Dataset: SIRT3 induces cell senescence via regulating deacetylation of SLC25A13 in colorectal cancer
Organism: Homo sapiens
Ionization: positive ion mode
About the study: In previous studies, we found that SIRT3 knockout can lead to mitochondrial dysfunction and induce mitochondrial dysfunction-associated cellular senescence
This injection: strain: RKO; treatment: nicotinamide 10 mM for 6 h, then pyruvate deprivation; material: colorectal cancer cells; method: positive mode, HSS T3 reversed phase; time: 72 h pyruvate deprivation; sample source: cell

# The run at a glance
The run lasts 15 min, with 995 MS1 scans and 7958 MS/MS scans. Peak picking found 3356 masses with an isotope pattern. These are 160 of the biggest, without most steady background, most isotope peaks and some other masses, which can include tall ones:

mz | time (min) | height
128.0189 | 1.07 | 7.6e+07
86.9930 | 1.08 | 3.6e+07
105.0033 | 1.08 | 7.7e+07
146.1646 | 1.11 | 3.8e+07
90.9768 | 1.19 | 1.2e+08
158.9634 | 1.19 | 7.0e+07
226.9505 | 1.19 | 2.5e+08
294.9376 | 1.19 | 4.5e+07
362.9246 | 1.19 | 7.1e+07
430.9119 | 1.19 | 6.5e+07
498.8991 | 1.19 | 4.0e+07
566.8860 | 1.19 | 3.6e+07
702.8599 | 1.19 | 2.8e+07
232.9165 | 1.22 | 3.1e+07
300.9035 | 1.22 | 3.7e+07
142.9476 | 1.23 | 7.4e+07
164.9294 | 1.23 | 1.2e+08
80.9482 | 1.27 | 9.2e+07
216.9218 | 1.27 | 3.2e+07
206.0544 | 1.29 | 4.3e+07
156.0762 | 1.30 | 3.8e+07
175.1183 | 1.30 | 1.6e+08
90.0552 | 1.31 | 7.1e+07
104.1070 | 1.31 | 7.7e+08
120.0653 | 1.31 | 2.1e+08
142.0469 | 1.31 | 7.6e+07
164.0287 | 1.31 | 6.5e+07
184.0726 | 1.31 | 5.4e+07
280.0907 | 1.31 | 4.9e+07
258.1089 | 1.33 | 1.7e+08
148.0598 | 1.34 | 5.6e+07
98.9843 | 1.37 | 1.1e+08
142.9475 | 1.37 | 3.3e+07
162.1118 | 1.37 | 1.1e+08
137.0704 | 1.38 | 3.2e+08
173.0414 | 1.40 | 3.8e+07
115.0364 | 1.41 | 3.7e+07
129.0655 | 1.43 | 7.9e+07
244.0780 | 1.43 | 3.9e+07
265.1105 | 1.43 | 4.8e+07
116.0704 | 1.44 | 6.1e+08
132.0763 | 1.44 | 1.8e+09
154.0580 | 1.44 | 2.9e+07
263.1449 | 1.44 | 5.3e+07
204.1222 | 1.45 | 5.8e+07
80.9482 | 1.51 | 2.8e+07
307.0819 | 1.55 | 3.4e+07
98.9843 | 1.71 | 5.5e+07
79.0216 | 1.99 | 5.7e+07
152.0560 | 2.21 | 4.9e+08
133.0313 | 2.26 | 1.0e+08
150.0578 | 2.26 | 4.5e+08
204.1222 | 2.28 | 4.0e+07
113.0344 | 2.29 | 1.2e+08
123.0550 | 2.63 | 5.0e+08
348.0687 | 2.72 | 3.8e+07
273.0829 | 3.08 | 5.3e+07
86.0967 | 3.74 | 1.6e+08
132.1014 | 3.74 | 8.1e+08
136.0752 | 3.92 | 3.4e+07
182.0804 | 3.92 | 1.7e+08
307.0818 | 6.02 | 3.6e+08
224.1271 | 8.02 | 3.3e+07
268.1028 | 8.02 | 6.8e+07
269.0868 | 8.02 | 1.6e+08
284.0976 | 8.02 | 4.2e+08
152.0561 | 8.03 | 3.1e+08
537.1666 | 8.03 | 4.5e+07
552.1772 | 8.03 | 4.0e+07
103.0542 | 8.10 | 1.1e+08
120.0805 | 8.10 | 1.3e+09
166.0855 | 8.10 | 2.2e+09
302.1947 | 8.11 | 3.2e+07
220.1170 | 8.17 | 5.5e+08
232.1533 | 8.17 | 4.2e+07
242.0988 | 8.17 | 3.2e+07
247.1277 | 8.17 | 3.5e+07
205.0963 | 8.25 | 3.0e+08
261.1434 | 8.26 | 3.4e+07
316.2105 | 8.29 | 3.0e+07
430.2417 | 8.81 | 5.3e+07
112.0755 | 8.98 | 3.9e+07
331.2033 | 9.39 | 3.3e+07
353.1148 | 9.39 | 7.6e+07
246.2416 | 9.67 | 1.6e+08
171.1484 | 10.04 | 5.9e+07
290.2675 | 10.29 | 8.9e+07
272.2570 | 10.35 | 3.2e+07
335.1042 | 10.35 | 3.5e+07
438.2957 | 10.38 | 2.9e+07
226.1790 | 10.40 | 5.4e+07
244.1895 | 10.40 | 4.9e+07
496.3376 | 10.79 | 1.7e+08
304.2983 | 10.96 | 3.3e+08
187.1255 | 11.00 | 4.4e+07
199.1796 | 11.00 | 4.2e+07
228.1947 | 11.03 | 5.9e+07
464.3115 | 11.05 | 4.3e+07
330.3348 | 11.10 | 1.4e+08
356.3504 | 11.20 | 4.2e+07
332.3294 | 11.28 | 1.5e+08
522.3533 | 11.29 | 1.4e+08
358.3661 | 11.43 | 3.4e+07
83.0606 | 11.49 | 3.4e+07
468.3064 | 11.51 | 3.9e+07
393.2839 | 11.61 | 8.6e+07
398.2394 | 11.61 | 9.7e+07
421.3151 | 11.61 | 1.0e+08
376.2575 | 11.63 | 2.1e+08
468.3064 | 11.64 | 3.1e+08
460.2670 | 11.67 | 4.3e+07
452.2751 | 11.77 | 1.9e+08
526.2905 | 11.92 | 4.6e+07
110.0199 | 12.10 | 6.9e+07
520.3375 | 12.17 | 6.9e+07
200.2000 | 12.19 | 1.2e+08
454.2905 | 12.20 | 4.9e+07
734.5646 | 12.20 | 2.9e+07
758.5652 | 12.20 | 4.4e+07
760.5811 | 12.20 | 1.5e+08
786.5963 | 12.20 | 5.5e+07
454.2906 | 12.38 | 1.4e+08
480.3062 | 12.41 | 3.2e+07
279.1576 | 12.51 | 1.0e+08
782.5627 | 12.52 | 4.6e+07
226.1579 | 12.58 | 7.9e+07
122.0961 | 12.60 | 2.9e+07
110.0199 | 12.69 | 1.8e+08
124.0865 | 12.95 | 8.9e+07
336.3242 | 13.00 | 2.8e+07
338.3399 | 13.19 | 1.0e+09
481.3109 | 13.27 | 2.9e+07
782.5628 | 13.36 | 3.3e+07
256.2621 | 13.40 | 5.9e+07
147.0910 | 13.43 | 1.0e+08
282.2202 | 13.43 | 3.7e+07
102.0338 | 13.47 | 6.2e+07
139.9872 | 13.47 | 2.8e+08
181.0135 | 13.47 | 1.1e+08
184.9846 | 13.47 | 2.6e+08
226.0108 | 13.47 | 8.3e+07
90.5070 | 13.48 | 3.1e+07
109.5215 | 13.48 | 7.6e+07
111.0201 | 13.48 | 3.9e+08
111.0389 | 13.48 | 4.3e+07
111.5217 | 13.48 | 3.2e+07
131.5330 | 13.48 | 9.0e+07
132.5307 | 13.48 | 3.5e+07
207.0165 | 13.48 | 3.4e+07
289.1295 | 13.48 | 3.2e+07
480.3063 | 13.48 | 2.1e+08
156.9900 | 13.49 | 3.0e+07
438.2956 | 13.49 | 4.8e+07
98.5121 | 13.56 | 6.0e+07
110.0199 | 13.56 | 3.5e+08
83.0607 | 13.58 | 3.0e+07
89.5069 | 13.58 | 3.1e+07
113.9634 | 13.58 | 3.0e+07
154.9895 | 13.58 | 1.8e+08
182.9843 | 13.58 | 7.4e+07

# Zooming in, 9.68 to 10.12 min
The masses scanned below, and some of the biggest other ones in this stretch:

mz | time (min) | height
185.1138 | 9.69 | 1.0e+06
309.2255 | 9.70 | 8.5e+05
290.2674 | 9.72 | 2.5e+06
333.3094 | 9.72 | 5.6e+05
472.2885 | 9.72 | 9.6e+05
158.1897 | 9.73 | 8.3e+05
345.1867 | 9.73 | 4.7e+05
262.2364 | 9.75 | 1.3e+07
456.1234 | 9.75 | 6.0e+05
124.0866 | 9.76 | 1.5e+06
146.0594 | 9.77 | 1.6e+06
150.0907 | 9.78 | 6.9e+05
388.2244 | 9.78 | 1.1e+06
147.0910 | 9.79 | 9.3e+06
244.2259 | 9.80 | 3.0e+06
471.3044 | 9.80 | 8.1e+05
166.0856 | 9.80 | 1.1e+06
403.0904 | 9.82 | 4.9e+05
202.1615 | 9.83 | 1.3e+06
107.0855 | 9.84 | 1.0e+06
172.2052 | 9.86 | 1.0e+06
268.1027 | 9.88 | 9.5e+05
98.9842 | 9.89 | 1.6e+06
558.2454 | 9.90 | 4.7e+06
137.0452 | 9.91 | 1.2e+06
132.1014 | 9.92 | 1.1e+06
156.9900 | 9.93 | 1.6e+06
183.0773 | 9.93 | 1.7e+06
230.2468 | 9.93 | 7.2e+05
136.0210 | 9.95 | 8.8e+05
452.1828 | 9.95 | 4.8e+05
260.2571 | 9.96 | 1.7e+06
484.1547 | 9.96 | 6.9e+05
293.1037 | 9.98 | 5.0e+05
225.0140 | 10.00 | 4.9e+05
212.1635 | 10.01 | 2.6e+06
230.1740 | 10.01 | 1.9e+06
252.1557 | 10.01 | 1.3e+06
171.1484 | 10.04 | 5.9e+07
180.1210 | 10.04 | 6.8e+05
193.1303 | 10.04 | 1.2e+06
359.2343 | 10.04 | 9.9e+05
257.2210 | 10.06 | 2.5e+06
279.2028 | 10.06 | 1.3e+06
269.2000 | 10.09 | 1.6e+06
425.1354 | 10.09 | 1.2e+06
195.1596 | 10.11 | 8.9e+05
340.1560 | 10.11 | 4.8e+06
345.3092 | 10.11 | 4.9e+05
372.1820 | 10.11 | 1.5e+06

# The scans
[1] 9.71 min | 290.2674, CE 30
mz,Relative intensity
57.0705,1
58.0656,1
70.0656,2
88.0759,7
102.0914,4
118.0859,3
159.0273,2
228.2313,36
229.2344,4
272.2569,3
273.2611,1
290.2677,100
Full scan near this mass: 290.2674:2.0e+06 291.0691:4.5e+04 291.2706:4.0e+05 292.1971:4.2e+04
Ion C16H36NO3+, likely [M+H]+ of C16H35NO3; structure open.
Possible structures for C16H35NO3 [M+H]+ (probability):
  0.23 N,N-bis(2-hydroxyethyl)dodecan-1-amine oxide, CCCCCCCCCCCC[N+]([O-])(CCO)CCO
  0.21 2-[decyl-[2-(2-hydroxyethoxy)ethyl]amino]ethanol, CCCCCCCCCCN(CCO)CCOCCO
  0.05 1-[bis(2-hydroxyethyl)amino]dodecan-2-ol, CCCCCCCCCCC(O)CN(CCO)CCO
  0.51 other

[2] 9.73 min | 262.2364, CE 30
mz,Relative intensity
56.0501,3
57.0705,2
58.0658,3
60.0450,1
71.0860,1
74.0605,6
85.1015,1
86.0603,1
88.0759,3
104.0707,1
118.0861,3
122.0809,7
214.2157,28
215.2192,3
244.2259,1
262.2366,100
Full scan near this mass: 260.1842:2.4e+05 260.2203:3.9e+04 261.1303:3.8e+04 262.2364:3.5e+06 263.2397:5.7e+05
Tentatively N,N-bis(2-hydroxyethyl)decan-1-amine oxide, CCCCCCCCCC[N+]([O-])(CCO)CCO or a related isomer (C14H31NO3, [M+H]+).

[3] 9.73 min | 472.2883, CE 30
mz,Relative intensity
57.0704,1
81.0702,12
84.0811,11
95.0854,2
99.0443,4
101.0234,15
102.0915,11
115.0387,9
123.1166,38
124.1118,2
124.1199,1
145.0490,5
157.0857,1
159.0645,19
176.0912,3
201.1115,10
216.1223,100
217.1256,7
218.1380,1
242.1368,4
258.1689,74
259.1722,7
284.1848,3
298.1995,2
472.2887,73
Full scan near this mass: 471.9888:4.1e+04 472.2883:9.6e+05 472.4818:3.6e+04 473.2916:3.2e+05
Fragments with one fitting formula: 123.1166 C9H15+, 102.0915 C5H12NO+, 101.0234 C4H5O3+, 84.0811 C5H10N+, 81.0702 C6H9+. Ranked ion formulas (unconfirmed): C24H42NO8+, score 0.82. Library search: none.

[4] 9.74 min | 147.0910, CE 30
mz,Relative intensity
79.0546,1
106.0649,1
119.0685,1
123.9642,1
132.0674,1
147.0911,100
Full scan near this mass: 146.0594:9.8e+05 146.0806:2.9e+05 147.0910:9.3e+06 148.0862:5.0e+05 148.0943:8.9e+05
The ion is C9H11N2+.

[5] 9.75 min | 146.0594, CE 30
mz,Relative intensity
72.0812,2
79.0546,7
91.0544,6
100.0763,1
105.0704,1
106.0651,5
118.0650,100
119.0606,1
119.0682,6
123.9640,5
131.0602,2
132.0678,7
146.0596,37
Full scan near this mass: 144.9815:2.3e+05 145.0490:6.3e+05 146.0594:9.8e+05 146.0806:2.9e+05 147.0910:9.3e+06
The ion is C9H8NO+.

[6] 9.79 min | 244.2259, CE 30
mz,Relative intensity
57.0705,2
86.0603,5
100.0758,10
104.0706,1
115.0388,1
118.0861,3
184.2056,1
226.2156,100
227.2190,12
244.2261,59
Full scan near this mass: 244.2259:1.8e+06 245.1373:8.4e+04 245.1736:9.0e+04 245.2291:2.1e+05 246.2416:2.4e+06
Ion C14H30NO2+, likely [M+H]+ of C14H29NO2; structure open.

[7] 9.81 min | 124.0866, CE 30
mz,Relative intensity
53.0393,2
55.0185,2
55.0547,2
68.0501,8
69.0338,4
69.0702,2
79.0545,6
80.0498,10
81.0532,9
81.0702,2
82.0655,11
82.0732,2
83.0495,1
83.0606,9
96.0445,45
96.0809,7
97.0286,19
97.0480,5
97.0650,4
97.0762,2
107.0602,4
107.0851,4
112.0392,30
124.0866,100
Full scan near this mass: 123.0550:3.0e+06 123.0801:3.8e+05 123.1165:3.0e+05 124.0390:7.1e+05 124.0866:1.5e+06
Ion formula probably C6H10N3+.

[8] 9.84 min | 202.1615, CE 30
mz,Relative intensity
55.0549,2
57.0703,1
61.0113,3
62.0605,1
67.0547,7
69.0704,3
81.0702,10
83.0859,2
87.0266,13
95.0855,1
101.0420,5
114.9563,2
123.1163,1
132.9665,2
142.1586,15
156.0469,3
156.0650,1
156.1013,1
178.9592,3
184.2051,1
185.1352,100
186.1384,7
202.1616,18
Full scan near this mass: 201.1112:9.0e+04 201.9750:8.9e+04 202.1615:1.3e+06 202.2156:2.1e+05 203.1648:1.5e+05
Ion C11H24NS+, likely [M+H]+ of C11H23NS; structure open.
Possible structures for C11H23NS [M+H]+ (probability):
  0.25 2-octyl-1,3-thiazolidine, CCCCCCCCC1NCCS1
  0.75 other

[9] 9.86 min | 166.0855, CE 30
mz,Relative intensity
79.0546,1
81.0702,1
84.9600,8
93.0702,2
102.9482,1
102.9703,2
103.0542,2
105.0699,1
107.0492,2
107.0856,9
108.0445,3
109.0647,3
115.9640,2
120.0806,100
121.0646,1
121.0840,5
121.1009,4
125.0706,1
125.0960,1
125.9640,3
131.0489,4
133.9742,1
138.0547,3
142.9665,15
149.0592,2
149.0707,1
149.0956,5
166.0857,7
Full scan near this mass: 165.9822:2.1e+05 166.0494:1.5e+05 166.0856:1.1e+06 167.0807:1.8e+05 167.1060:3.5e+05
The ion is C9H12NO2+.

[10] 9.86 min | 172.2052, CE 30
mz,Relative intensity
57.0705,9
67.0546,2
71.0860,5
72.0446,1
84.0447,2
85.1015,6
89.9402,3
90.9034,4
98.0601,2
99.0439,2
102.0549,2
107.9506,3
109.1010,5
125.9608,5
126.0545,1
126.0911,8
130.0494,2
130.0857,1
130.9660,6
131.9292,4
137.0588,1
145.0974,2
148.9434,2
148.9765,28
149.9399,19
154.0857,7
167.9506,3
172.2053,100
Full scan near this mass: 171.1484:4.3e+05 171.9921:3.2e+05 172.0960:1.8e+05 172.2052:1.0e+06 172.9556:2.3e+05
Ion formula probably C11H26N+.

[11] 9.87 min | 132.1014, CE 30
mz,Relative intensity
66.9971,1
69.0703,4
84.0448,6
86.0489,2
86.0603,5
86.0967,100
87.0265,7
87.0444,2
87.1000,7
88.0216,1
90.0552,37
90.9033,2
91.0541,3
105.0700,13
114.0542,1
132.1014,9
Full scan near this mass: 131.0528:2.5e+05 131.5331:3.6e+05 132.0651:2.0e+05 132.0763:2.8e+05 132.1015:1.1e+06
Precursor loses C3H6 to 90.0552, CH2O2 to 86.0967. Tentatively Leucine, CC(C)CC(N)C(=O)O or a related isomer (C6H13NO2, [M+H]+). Likely class: Carboxylic acids and derivatives. The spectrum may be mixed.

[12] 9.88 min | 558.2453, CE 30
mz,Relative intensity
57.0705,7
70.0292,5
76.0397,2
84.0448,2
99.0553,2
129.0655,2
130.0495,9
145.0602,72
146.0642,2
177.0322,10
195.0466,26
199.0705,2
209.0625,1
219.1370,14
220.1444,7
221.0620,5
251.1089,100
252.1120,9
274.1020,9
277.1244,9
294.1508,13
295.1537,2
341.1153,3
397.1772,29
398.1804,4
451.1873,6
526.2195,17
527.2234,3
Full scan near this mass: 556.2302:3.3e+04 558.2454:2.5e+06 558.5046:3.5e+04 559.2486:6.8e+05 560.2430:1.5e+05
Fragments with one fitting formula: 145.0602 C5H9N2O3+, 130.0495 C5H8NO3+, 70.0292 C3H4NO+. Formula: undetermined. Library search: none.

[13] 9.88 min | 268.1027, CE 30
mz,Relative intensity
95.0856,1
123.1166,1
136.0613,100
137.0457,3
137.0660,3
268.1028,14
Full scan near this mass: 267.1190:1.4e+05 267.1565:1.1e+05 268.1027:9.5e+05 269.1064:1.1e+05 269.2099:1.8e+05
Precursor loses C5H8O4 to 136.0613. Tentatively Adenosine, Nc1ncnc2c1ncn2C1OC(CO)C(O)C1O (C10H13N5O4, [M+H]+).
Possible structures for C10H13N5O4 [M+H]+ (probability):
  0.52 Adenosine, Nc1ncnc2c1ncn2C1OC(CO)C(O)C1O
  0.04 5-[(6-aminopurin-9-yl)methyl]oxolane-2,3,4-triol, Nc1ncnc2c1ncn2CC1OC(O)C(O)C1O
  0.44 other

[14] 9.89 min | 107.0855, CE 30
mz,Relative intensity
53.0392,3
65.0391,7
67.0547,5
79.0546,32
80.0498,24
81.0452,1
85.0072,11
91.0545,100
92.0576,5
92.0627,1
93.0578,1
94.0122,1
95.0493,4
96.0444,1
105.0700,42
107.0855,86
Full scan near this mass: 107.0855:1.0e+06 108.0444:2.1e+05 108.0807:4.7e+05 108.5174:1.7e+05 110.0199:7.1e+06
The ion is C8H11+.
Possible structures for C8H12O [M+H-H2O]+ (probability):
  0.07 2,5-dimethylcyclohexa-2,4-dien-1-ol, CC1=CC=C(C)C(O)C1
  0.06 1,5-dimethylcyclohexa-2,4-dien-1-ol, CC1=CC=CC(C)(O)C1
  0.05 1,4-dimethylcyclohexa-2,4-dien-1-ol, CC1=CCC(C)(O)C=C1
  0.82 other

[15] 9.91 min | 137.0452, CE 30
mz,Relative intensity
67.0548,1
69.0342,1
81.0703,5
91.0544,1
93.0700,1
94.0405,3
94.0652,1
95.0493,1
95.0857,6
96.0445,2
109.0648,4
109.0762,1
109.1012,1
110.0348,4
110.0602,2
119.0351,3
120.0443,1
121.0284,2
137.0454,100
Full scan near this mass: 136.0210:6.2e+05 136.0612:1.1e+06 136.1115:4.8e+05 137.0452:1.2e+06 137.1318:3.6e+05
Precursor loses H2O to 119.0351, HCN to 110.0348, HNCO to 94.0405. The ion is C5H5N4O+. The spectrum may be mixed.

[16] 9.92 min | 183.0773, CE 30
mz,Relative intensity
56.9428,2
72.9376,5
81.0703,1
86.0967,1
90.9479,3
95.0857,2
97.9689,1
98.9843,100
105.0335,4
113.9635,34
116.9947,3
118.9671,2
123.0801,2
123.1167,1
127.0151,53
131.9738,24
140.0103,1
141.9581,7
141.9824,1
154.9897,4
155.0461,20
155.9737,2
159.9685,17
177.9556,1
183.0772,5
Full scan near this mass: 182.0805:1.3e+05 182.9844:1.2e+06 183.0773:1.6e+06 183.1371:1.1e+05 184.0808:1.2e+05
Triethyl phosphate, CCOP(=O)(OCC)OCC; C6H15O4P, [M+H]+. No standard was run. Likely class: Organic phosphoric acids and derivatives.
Possible structures for C6H15O4P [M+H]+ (probability):
  0.97 Triethyl phosphate, CCOP(=O)(OCC)OCC
  0.03 other

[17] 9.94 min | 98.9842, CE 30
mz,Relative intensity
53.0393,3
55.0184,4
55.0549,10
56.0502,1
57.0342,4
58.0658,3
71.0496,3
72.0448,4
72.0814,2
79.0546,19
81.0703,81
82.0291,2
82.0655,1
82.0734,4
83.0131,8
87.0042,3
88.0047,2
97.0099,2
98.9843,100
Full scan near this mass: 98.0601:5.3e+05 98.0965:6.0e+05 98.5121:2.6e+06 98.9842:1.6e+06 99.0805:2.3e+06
Formula: undetermined. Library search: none. The spectrum may be mixed.

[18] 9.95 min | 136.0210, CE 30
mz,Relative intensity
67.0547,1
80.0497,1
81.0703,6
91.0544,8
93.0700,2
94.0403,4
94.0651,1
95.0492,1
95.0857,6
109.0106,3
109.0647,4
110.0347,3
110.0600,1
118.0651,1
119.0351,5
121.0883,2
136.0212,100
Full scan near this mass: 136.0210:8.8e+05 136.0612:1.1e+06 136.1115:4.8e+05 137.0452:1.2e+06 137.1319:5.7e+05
Precursor loses HCN to 109.0106. Ion formula probably C7H6NS+. The call may need more than this one scan. The spectrum may be mixed.

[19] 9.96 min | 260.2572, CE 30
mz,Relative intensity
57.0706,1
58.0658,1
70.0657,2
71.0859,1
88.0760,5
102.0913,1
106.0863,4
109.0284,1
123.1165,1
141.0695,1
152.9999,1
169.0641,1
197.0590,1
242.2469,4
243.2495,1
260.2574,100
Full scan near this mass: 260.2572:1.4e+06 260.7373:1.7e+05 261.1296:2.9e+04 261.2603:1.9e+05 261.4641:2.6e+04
The ion is C15H34NO2+. Likely class: Fatty Acyls.

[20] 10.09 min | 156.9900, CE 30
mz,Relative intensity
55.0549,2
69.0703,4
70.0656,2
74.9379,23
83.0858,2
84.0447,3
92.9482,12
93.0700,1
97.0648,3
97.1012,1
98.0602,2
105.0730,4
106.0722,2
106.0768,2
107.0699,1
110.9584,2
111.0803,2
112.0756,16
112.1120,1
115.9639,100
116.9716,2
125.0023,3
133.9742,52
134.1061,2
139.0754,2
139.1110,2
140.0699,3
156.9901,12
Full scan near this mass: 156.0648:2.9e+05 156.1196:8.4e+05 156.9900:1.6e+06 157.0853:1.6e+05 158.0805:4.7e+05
Likely inorganic or metal-containing ion.

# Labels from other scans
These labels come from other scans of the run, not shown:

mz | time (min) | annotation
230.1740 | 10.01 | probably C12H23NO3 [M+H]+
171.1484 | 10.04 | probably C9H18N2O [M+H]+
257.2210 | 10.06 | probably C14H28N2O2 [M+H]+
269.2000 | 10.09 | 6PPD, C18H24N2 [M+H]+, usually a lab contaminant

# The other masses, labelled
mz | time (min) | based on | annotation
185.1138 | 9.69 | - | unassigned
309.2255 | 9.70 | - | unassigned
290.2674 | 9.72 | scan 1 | probably C16H35NO3 [M+H]+
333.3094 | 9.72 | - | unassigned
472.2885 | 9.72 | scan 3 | unassigned
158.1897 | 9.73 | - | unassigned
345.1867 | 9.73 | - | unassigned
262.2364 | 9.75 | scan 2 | tentatively N,N-bis(2-hydroxyethyl)decan-1-amine oxide or an isomer, C14H31NO3 [M+H]+, usually a lab contaminant
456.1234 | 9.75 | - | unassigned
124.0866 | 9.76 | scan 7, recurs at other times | tentatively C6H10N3+ (perhaps background, or a peak's tail)
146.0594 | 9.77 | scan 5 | C9H8NO+
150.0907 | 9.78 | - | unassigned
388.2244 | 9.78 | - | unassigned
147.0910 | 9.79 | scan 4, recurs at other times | C9H11N2+ (perhaps background, or a peak's tail)
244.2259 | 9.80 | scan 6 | probably C14H29NO2 [M+H]+
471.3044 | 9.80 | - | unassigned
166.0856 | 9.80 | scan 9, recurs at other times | C9H12NO2+ (perhaps background, or a peak's tail)
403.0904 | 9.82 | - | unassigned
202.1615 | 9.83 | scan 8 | probably C11H23NS [M+H]+
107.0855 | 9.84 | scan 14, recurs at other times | C8H11+ (perhaps background, or a peak's tail)
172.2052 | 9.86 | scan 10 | tentatively C11H26N+
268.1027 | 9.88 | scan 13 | tentatively Adenosine, C10H13N5O4 [M+H]+
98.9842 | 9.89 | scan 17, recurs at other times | unassigned (perhaps background, or a peak's tail)
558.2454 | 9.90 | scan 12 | unassigned
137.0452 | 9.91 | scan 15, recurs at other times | probably C5H5N4O+ (the spectrum may be mixed) (perhaps background, or a peak's tail)
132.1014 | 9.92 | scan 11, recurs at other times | tentatively Leucine or an isomer, C6H13NO2 [M+H]+ (the spectrum may be mixed) (perhaps background, or a peak's tail)
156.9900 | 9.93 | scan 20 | probably an inorganic or metal-containing ion
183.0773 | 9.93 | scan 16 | Triethyl phosphate, C6H15O4P [M+H]+, usually a lab contaminant
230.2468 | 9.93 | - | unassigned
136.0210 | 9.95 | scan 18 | tentatively C7H6NS+ (the spectrum may be mixed)
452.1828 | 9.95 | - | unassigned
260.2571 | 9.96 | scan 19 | C15H34NO2+
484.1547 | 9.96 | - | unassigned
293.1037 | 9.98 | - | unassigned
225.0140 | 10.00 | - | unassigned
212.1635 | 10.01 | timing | probably [M+H-H2O]+ of the molecule that gives 230.1740 (C12H23NO3)
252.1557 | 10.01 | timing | probably [M+Na]+ of the molecule that gives 230.1740 (C12H23NO3)
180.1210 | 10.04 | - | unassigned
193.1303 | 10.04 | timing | probably [M+Na]+ of the molecule that gives 171.1484 (C9H18N2O)
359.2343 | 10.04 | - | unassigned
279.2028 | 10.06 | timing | probably [M+Na]+ of the molecule that gives 257.2210 (C14H28N2O2)
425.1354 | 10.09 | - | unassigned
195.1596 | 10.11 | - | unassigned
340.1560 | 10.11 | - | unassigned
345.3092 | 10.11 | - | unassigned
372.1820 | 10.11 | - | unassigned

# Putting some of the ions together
- At 10.01 min, 3 masses probably come from one molecule, C12H23NO3: 230.1740 [M+H]+, 252.1557 [M+Na]+ and 212.1635 [M+H-H2O]+.
- At 10.04 min, 2 masses probably come from one molecule, C9H18N2O: 171.1484 [M+H]+ and 193.1303 [M+Na]+.
- At 10.06 min, 2 masses probably come from one molecule, C14H28N2O2: 257.2210 [M+H]+ and 279.2028 [M+Na]+.